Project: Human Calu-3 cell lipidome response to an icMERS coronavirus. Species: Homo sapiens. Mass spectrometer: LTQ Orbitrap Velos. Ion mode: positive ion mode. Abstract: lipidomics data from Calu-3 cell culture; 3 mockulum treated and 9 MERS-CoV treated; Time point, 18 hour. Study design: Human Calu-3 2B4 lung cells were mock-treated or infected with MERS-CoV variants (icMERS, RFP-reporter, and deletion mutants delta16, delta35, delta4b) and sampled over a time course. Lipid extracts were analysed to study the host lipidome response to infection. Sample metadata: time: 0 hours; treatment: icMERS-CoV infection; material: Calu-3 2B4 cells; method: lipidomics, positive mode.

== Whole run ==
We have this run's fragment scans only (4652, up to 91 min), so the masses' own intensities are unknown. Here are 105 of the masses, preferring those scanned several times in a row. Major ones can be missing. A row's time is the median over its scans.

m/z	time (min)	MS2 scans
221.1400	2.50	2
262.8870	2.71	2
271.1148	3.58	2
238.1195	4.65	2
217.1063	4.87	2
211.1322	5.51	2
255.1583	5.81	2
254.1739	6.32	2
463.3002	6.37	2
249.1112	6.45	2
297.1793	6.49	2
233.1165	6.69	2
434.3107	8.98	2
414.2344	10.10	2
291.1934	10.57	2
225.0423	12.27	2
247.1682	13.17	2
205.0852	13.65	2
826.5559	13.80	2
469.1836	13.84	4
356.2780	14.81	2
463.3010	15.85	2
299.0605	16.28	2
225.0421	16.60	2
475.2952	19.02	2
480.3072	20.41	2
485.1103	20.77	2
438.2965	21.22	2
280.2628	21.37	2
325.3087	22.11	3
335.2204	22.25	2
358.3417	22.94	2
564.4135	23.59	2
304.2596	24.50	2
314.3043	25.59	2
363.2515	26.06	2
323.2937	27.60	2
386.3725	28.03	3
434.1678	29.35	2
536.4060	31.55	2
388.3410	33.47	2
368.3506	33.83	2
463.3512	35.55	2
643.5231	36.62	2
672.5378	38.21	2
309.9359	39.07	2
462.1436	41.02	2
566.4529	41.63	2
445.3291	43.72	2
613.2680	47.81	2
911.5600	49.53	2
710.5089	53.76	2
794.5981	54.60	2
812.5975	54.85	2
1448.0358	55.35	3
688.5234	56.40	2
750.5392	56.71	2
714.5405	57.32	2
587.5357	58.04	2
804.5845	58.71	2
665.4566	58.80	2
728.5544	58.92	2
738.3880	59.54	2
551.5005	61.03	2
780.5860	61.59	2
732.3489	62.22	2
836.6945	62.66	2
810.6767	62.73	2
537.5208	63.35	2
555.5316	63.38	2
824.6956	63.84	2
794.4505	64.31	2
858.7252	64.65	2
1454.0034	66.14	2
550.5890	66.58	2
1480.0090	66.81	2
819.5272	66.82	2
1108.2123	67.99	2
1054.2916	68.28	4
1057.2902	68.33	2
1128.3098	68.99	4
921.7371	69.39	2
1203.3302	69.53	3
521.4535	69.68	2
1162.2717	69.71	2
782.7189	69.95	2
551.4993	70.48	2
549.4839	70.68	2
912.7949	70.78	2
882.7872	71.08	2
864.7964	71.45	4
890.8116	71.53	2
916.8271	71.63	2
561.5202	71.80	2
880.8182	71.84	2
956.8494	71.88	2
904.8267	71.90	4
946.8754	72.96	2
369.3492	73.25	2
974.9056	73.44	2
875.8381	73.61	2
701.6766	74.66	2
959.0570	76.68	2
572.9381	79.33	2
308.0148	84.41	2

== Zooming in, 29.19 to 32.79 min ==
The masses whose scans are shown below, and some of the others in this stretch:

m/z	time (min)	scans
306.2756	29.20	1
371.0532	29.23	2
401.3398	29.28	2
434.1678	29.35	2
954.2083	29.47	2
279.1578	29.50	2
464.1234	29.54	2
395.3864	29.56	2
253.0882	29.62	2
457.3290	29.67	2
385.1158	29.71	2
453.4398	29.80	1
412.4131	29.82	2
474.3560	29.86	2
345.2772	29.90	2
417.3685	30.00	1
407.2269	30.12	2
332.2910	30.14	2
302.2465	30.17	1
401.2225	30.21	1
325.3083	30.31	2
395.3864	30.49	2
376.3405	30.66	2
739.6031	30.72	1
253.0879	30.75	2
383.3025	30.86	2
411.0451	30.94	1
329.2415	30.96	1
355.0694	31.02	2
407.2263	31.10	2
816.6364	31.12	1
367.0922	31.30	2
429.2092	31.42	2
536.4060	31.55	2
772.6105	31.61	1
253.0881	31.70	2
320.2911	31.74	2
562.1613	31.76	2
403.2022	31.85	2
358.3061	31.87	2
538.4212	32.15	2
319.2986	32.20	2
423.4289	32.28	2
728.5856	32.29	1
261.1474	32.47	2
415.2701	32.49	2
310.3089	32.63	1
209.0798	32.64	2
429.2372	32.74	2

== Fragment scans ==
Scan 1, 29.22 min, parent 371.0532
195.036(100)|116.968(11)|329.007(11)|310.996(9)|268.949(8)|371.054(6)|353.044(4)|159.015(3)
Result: Likely metal adduct ion.

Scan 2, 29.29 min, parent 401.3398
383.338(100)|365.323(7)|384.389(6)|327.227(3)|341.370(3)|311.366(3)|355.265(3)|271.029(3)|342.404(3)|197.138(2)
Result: C27H45O2+; most likely C27H44O2 as [M+H]+. No structure assigned. Some main peaks are unassigned, so the spectrum may be mixed.

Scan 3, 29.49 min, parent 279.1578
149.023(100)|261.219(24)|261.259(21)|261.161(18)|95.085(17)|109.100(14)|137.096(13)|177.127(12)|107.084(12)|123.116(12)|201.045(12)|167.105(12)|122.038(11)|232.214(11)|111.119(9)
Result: C16H23O4+; most likely C16H22O4 as [M+H]+. No structure assigned. Likely class: Benzene and substituted derivatives.
Assigned peaks:
  m/z 177.127 C12H17O+
  m/z 149.023 C8H5O3+
  m/z 137.096 C9H13O+
  m/z 123.116 C9H15+
  m/z 109.100 C8H13+
  m/z 107.084 C8H11+
  m/z 95.085 C7H11+
Candidates for C16H22O4 [M+H]+, with the chance of each:
  Dibutyl phthalate, CCCCOC(=O)c1ccccc1C(=O)OCCCC 0.13
  Diisobutyl phthalate, CC(C)COC(=O)c1ccccc1C(=O)OCC(C)C 0.04
  none of these 0.83

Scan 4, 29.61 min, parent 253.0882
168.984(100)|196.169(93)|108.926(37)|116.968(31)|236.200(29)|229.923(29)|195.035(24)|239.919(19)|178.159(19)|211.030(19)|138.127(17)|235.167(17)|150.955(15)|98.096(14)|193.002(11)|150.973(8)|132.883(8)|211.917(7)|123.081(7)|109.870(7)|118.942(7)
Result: No formula scored well. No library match.

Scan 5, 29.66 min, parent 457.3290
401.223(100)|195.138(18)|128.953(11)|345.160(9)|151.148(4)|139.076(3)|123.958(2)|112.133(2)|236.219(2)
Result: Ion formula probably C29H45O4+. A better scan would help confirm this. Some main peaks are unassigned, so the spectrum may be mixed.

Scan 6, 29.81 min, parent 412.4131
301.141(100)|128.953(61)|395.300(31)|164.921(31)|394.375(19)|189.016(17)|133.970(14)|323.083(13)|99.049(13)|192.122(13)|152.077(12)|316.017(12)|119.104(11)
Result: Ion formula probably C26H54NO2+. A better scan would help confirm this. Some main peaks are unassigned, so the spectrum may be mixed.

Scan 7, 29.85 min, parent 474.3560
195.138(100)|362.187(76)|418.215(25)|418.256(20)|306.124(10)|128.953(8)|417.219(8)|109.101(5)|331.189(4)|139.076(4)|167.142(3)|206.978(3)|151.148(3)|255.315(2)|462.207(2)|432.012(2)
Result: Ion formula probably C29H48NO4+. A better scan would help confirm this. Some main peaks are unassigned, so the spectrum may be mixed.

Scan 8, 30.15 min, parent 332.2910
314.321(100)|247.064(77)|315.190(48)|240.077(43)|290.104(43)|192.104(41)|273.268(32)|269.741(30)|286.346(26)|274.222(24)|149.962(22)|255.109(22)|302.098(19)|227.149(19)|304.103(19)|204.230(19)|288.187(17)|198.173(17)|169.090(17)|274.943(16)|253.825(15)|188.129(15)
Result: Ion formula probably C20H39NNaO+. Another ion of the same compound would help confirm this. Some main peaks are unassigned, so the spectrum may be mixed.

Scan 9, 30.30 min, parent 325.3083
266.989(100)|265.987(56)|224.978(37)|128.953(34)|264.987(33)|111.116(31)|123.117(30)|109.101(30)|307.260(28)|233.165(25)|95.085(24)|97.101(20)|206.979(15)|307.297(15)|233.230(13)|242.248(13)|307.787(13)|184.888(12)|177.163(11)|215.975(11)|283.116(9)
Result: C21H41O2+; most likely C21H40O2 as [M+H]+. No structure assigned.

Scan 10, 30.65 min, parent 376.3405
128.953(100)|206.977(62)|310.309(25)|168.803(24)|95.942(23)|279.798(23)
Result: Ion formula probably C21H46NO4+. A better scan would help confirm this.

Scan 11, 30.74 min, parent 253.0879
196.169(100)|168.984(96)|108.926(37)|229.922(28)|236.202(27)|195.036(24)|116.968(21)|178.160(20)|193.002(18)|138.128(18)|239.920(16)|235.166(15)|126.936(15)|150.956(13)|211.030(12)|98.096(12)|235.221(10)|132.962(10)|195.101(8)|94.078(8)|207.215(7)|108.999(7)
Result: No formula scored well. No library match.

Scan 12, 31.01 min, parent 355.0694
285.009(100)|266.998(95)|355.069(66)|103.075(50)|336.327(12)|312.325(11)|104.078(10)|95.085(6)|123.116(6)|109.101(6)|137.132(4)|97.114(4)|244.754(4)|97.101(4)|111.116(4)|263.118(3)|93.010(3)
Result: Likely siloxane background ion.

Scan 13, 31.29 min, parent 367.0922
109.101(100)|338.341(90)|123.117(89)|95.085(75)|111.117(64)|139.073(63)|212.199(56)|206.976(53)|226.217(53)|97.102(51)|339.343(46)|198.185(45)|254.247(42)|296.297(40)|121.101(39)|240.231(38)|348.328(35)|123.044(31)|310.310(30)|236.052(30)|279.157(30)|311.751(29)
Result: Low-mass fragments fit 123.117 C9H15+, 121.101 C9H13+, 111.117 C8H15+, 109.101 C8H13+, 97.102 C7H13+, 95.085 C7H11+. No formula scored well. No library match.

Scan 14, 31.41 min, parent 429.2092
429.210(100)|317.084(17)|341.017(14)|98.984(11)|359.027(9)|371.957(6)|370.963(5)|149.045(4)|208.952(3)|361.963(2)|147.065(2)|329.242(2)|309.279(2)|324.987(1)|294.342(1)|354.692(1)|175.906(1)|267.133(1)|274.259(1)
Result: Likely siloxane background ion.

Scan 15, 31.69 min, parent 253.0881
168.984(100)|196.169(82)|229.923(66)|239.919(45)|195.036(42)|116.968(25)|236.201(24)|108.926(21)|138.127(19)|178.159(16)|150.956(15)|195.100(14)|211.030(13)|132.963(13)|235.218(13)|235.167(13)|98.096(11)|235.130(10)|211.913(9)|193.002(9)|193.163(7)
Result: No formula scored well. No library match.

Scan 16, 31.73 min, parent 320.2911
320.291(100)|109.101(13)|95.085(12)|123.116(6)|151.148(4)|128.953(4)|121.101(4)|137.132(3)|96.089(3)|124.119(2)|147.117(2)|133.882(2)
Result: Ion formula probably C19H39NNaO+. Another ion of the same compound would help confirm this.
Assigned peaks:
  m/z 320.291 precursor
  m/z 151.148 C11H19+
  m/z 137.132 C10H17+
  m/z 123.116 C9H15+
  m/z 121.101 C9H13+
  m/z 109.101 C8H13+
  m/z 95.085 C7H11+

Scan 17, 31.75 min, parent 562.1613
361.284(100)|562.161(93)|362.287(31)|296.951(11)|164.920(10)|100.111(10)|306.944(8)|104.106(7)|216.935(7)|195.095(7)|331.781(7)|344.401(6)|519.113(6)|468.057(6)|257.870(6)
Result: Low-mass fragments fit 104.106 C5H14NO+, 100.111 C6H14N+. No formula scored well. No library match.

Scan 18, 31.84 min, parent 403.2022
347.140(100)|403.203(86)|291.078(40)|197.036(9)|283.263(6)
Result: Ion formula probably C23H32O4P+.
Assigned peaks:
  m/z 403.203 precursor
  m/z 347.140 C19H24O4P+ loss of C4H8
  m/z 291.078 C15H16O4P+
  m/z 197.036 C9H10O3P+
Candidates for C23H31O4P [M+H]+, with the chance of each:
  Cc1cc2c(c(C(C)(C)C)c1)OP(=O)(O)Oc1c(cc(C)cc1C(C)(C)C)C2 0.27
  none of these 0.73

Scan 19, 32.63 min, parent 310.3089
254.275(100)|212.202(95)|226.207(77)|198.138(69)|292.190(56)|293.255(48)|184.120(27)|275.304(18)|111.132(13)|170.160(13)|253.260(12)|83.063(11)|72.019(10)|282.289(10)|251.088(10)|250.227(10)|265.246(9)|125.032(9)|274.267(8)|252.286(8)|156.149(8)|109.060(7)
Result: Ion formula probably C20H40NO+. Some main peaks are unassigned, so the spectrum may be mixed.

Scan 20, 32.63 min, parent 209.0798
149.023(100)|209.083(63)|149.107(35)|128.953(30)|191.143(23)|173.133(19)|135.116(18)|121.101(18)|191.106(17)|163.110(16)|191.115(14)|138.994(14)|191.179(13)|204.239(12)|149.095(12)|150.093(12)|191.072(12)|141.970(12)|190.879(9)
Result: Ion formula probably C11H13O4+.

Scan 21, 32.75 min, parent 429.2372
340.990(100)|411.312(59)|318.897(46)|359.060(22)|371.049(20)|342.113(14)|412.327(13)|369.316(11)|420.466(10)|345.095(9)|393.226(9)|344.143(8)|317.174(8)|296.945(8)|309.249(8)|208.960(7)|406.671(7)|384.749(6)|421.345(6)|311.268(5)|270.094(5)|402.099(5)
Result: Likely siloxane background ion. A better scan would help confirm this.

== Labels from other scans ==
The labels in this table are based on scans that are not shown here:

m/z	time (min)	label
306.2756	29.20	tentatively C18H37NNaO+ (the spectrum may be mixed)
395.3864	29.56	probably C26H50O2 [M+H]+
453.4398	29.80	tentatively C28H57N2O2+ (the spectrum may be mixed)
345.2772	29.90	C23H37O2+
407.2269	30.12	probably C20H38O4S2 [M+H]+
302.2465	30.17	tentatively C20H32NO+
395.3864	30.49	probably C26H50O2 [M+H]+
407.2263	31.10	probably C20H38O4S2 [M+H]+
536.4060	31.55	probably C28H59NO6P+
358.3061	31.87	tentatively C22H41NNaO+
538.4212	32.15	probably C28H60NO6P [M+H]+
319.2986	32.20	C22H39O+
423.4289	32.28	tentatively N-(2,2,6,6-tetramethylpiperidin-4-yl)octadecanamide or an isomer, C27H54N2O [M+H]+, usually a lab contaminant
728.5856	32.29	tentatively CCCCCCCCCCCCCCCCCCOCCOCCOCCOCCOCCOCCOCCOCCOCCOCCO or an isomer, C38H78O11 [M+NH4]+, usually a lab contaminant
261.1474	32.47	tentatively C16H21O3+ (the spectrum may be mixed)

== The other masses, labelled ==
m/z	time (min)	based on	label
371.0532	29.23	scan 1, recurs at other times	probably a metal adduct ion (perhaps background, or a peak's tail)
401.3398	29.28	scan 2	probably C27H44O2 [M+H]+ (the spectrum may be mixed)
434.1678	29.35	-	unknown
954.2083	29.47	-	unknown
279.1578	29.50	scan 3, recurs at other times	probably C16H22O4 [M+H]+ (perhaps background, or a peak's tail)
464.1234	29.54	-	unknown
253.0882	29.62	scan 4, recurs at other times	unknown (perhaps background, or a peak's tail)
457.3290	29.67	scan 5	tentatively C29H45O4+ (the spectrum may be mixed)
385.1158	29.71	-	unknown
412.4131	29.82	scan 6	tentatively C26H54NO2+ (the spectrum may be mixed)
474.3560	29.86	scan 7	tentatively C29H48NO4+ (the spectrum may be mixed)
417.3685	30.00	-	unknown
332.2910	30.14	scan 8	tentatively C20H39NNaO+ (the spectrum may be mixed)
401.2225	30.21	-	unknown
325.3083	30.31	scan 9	probably C21H40O2 [M+H]+
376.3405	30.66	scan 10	tentatively C21H46NO4+
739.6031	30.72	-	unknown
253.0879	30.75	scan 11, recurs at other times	unknown (perhaps background, or a peak's tail)
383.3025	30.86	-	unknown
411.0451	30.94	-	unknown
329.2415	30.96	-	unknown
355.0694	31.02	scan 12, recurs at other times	probably a siloxane background ion (perhaps background, or a peak's tail)
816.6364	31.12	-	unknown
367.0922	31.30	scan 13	unknown
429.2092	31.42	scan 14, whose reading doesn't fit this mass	unknown
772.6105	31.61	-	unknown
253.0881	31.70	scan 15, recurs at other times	unknown (perhaps background, or a peak's tail)
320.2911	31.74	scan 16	tentatively C19H39NNaO+
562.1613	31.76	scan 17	unknown
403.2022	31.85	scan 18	tentatively C23H32O4P+
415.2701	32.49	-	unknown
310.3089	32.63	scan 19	tentatively C20H40NO+ (the spectrum may be mixed)
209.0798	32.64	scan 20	tentatively C11H13O4+
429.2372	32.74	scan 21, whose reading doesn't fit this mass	unknown